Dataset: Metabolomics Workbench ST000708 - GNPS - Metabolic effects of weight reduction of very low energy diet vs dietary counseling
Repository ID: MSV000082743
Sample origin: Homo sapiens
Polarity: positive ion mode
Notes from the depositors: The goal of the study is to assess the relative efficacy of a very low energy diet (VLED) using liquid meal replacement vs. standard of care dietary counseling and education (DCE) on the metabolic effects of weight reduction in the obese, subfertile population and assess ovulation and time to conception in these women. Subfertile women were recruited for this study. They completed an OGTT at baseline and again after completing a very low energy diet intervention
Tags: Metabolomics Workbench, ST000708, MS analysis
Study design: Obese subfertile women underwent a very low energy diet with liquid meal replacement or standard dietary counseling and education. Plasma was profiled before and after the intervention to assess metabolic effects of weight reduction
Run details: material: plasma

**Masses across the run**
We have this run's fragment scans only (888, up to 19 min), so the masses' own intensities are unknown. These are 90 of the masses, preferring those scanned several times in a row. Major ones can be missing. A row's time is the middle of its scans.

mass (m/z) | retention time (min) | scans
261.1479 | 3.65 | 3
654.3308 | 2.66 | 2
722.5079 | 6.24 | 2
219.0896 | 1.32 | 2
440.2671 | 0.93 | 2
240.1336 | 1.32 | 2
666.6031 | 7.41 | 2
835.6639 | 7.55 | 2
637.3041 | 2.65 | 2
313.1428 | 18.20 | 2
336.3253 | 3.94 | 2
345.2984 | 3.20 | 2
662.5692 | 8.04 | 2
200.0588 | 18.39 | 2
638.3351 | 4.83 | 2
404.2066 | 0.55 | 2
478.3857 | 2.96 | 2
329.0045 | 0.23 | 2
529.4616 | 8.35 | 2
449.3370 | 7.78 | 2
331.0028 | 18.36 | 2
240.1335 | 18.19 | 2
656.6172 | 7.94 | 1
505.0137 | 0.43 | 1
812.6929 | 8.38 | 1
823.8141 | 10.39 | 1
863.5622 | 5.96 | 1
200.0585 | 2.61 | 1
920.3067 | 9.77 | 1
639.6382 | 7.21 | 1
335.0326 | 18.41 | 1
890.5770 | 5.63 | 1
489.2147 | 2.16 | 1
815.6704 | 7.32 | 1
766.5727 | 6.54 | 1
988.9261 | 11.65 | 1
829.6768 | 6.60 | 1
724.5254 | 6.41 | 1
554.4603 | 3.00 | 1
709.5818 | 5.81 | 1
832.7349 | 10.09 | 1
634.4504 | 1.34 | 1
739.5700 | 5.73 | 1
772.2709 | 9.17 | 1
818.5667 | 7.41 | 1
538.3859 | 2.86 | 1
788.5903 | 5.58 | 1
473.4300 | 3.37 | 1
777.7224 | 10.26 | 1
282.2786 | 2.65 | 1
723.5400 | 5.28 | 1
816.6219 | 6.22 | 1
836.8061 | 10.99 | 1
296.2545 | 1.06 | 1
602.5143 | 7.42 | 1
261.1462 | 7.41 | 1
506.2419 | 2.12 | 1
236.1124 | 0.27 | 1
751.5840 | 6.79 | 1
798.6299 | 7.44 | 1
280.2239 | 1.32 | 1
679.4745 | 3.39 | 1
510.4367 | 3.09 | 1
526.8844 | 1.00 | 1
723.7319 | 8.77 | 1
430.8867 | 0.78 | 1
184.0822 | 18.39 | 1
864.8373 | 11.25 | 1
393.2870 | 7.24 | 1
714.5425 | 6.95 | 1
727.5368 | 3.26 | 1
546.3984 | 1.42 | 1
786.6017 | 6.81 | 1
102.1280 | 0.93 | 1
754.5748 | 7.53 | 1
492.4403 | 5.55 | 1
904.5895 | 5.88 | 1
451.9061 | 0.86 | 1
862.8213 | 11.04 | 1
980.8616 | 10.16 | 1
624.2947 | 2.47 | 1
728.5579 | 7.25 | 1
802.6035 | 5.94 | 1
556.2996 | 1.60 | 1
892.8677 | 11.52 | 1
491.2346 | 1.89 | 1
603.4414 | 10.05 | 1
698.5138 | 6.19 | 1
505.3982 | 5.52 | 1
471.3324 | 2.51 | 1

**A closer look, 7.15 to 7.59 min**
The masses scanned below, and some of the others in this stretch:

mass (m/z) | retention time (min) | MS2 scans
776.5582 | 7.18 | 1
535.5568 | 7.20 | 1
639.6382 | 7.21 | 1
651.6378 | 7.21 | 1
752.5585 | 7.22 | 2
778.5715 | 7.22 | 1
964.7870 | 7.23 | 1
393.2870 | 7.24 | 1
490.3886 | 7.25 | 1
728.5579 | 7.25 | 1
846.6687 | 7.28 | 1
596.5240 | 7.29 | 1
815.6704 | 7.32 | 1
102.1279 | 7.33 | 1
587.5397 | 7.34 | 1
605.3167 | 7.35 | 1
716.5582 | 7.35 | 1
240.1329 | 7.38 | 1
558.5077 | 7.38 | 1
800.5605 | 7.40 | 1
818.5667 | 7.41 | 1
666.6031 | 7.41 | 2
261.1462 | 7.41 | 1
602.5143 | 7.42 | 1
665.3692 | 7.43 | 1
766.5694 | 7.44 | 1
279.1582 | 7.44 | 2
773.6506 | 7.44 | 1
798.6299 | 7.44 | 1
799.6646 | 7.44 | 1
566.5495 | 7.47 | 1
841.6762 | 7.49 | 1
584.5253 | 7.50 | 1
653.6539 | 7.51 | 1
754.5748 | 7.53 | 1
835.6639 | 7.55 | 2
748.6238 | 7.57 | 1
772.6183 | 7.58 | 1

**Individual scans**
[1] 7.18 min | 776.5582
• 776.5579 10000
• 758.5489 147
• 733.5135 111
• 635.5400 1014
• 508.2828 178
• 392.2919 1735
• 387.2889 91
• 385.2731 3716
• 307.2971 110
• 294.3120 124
A weak lead: PE O-40:7, C45H78NO7P, [M+H]+. (p = 0.51).
Peak formulas, by exact mass:
- 776.5579 = C45H79NO7P+ precursor
- 635.5400 = C43H71O3+
- 508.2828 = C27H43NO6P+
- 385.2731 = C25H37O3+

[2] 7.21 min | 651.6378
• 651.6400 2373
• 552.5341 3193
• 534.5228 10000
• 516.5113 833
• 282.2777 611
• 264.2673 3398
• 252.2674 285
Lipid Cer 41:2;O2 (C41H79NO3, [M+NH4]+); chains and positions are not fixed. (p = 0.91).
Peak formulas, by exact mass:
- 651.6400 = C41H83N2O3+ precursor
- 552.5341 = C35H70NO3+ (C6H13N lost)
- 534.5228 = C35H68NO2+
- 282.2777 = C18H36NO+
- 264.2673 = C18H34N+

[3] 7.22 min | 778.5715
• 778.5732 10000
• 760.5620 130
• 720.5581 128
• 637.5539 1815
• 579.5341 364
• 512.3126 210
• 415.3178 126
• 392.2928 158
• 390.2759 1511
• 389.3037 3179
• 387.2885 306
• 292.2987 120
Likely formula C45H80NO7P ([M+H]+, ion C45H81NO7P+). (p = 0.99). Likely class: Glycerophospholipids.
Peak formulas, by exact mass:
- 778.5732 = C45H81NO7P+ precursor
- 760.5620 = C45H79NO6P+ (H2O lost)
- 637.5539 = C43H73O3+
- 579.5341 = C37H71O4+
- 512.3126 = C27H47NO6P+
- 389.3037 = C25H41O3+
- 387.2885 = C25H39O3+

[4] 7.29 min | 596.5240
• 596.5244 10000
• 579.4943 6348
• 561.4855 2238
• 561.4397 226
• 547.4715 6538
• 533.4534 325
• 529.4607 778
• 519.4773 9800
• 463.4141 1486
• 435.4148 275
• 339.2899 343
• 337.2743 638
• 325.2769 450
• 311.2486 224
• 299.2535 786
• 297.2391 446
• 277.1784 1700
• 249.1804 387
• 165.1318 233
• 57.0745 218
Tentative composition C36H70NO5+. (p = 0.62).
Peak formulas, by exact mass:
- 596.5244 = C36H70NO5+ precursor
- 579.4943 = C36H67O5+ (NH3 lost)
- 561.4855 = C36H65O4+ (H2O + NH3 lost)
- 547.4715 = C35H63O4+
- 529.4607 = C35H61O3+
- 519.4773 = C34H63O3+ (C2H7NO2 lost)
- 463.4141 = C30H55O3+
- 337.2743 = C21H37O3+
- 277.1784 = C17H25O3+

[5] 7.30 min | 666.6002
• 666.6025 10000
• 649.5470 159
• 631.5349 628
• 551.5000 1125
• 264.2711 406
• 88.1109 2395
Small ions: 88.1109 C5H14N+. Tentative formulas, best first: C41H80NO5+ 0.35. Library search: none.

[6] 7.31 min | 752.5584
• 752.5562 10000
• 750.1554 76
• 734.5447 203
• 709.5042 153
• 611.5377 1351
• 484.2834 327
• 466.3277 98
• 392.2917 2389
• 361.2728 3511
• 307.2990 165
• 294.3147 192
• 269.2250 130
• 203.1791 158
Lipid PE O-38:5 (C43H78NO7P, [M+H]+); chains and positions are not fixed. (p = 0.99).
Peak formulas, by exact mass:
- 752.5562 = C43H79NO7P+ precursor
- 734.5447 = C43H77NO6P+ (H2O lost)
- 611.5377 = C41H71O3+
- 484.2834 = C25H43NO6P+
- 361.2728 = C23H37O3+
- 307.2990 = C21H39O+
- 294.3147 = C20H40N+
- 203.1791 = C15H23+

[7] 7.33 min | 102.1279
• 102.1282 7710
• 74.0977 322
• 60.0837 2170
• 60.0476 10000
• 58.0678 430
Tentative composition C6H16N+. Some main peaks are unassigned, so the spectrum may be mixed.

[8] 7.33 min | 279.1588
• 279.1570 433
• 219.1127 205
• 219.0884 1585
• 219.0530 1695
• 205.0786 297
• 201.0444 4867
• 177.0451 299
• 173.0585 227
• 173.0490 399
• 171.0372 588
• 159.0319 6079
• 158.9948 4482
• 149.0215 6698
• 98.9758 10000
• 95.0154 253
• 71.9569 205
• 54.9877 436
Reads as calcium adduct ion (CaC10H27N2O4+). (p = 0.73)

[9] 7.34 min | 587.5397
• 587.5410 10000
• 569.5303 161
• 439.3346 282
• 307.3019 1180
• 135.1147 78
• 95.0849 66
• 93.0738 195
Mass differences fit H2O to 569.5303. Small ions: 95.0849 C7H11+. Formula: undetermined. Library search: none.

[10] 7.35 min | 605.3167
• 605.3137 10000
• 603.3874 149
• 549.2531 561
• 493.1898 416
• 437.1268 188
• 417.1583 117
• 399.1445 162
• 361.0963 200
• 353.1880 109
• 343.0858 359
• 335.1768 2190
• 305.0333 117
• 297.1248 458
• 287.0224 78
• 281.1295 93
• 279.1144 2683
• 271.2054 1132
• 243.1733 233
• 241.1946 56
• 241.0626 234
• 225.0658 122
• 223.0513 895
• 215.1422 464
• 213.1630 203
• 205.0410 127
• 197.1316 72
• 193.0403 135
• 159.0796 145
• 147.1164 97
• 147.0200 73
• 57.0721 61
Level 3: C33H50O6P2 | [M+H]+ | Bis (2,4-di-tert-butylphenyl) pentaerythritol diphosphite or isomer | CC(C)(C)c1ccc(OP2OCC3(CO2)COP(Oc2ccc(C(C)(C)C)cc2C(C)(C)C)OC3)c(C(C)(C)C)c1.
Peak formulas, by exact mass:
- 605.3137 = C33H51O6P2+ precursor
- 335.1768 = C19H28O3P+
- 271.2054 = C19H27O+
- 243.1733 = C17H23O+
- 223.0513 = C11H12O3P+
- 215.1422 = C15H19O+
- 213.1630 = C16H21+
- 159.0796 = C11H11O+

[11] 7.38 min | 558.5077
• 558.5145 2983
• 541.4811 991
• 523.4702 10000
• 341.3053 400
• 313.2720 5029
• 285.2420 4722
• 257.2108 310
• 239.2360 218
Level 3: DG 14:0_16:0 | C33H64O5 | [M+NH4]+.
Peak formulas, by exact mass:
- 541.4811 = C33H65O5+ (NH3 lost)
- 523.4702 = C33H63O4+ (H2O + NH3 lost)
- 341.3053 = C21H41O3+
- 313.2720 = C19H37O3+
- 285.2420 = C17H33O3+

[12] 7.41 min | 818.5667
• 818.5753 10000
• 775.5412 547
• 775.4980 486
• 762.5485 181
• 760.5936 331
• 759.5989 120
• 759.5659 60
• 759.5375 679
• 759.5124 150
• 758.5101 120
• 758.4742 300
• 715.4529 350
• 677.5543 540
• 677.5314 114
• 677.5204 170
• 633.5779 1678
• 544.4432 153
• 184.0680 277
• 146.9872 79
The ion is best explained as C47H81NO8P+.
Peak formulas, by exact mass:
- 818.5753 = C47H81NO8P+ precursor
- 758.5101 = C44H73NO7P+ (C3H8O lost)
- 715.4529 = C41H66NO7P+•
- 633.5779 = C41H77O4+

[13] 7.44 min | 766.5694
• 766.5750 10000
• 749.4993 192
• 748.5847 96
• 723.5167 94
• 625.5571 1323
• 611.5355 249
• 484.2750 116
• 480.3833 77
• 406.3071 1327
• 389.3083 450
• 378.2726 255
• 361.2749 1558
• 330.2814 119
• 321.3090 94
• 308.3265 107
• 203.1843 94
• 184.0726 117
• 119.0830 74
Ion formula C44H81NO7P+; adduct and structure open. (p = 0.98). Likely class: Glycerophospholipids.
Peak formulas, by exact mass:
- 766.5750 = C44H81NO7P+ precursor
- 625.5571 = C42H73O3+
- 611.5355 = C41H71O3+
- 389.3083 = C28H39N+•
- 184.0726 = C5H15NO4P+

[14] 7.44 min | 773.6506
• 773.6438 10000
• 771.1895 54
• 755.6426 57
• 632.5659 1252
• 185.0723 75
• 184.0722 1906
SM 39:1;O2, C44H89N2O6P, [M+H]+; sphingomyelin by its class-specific fragments. Only the total of carbons and double bonds is known.
Peak formulas, by exact mass:
- 773.6438 = C44H90N2O6P+ precursor
- 184.0722 = C5H15NO4P+

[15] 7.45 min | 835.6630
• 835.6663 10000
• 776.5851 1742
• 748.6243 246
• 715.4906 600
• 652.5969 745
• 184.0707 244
Tentative composition C47H93N2NaO6P+. This scan alone may not settle the call.

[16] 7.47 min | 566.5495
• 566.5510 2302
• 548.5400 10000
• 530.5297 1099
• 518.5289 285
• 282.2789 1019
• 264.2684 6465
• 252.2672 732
Lipid: Cer 18:1;O2/18:0 (C36H71NO3, [M+H]+).
Peak formulas, by exact mass:
- 566.5510 = C36H72NO3+ precursor
- 548.5400 = C36H70NO2+ (H2O lost)
- 530.5297 = C36H68NO+ (2 H2O lost)
- 282.2789 = C18H36NO+
- 264.2684 = C18H34N+
- 252.2672 = C17H34N+

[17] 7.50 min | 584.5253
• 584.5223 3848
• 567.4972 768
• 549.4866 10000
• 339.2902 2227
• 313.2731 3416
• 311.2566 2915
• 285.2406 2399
DG 32:1, C35H66O5, [M+NH4]+; diacylglycerol by its class-specific fragments.
Peak formulas, by exact mass:
- 584.5223 = C35H70NO5+ precursor
- 567.4972 = C35H67O5+ (NH3 lost)
- 549.4866 = C35H65O4+ (H2O + NH3 lost)
- 339.2902 = C21H39O3+
- 313.2731 = C19H37O3+
- 311.2566 = C19H35O3+
- 285.2406 = C17H33O3+

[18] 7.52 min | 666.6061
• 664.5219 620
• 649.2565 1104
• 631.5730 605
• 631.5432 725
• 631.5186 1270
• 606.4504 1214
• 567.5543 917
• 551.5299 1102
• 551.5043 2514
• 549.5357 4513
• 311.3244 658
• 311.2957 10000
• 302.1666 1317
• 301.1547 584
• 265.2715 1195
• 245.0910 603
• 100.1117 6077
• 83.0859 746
Tentative composition C41H80NO5+. This scan alone may not settle the call.

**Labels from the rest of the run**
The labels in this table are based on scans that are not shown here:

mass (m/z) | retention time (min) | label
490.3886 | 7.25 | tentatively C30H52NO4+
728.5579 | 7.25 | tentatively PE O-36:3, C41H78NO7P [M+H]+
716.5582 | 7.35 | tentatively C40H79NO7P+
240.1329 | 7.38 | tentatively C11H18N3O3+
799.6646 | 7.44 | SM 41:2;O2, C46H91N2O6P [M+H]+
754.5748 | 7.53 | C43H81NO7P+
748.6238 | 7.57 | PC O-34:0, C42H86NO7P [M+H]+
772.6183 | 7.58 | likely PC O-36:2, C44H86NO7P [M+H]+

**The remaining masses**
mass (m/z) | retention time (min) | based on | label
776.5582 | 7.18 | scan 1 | tentatively PE O-40:7, C45H78NO7P [M+H]+
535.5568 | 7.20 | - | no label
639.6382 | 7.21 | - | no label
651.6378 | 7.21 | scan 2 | Cer 41:2;O2, C41H79NO3 [M+NH4]+
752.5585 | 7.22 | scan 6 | PE O-38:5, C43H78NO7P [M+H]+
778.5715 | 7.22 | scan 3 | probably C45H80NO7P [M+H]+
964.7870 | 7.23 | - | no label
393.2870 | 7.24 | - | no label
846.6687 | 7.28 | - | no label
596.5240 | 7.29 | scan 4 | tentatively C36H70NO5+
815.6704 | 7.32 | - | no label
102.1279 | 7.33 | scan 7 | tentatively C6H16N+ (the spectrum may be mixed)
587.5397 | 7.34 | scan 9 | no label
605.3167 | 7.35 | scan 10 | tentatively Bis (2,4-di-tert-butylphenyl) pentaerythritol diphosphite or an isomer, C33H50O6P2 [M+H]+, usually a lab contaminant
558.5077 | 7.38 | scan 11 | DG 14:0_16:0, C33H64O5 [M+NH4]+
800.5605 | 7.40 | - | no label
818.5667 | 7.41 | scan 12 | C47H81NO8P+
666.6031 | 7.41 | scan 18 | tentatively C41H80NO5+
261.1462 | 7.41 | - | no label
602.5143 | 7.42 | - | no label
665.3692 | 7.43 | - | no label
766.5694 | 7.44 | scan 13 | C44H81NO7P+
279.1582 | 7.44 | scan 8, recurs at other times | probably a calcium adduct ion (perhaps background, or a peak's tail)
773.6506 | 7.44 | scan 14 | SM 39:1;O2, C44H89N2O6P [M+H]+
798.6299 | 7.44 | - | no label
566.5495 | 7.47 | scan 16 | Cer 18:1;O2/18:0, C36H71NO3 [M+H]+
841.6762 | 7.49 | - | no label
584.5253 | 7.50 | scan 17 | DG 32:1, C35H66O5 [M+NH4]+
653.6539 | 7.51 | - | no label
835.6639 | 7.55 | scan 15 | tentatively C47H93N2NaO6P+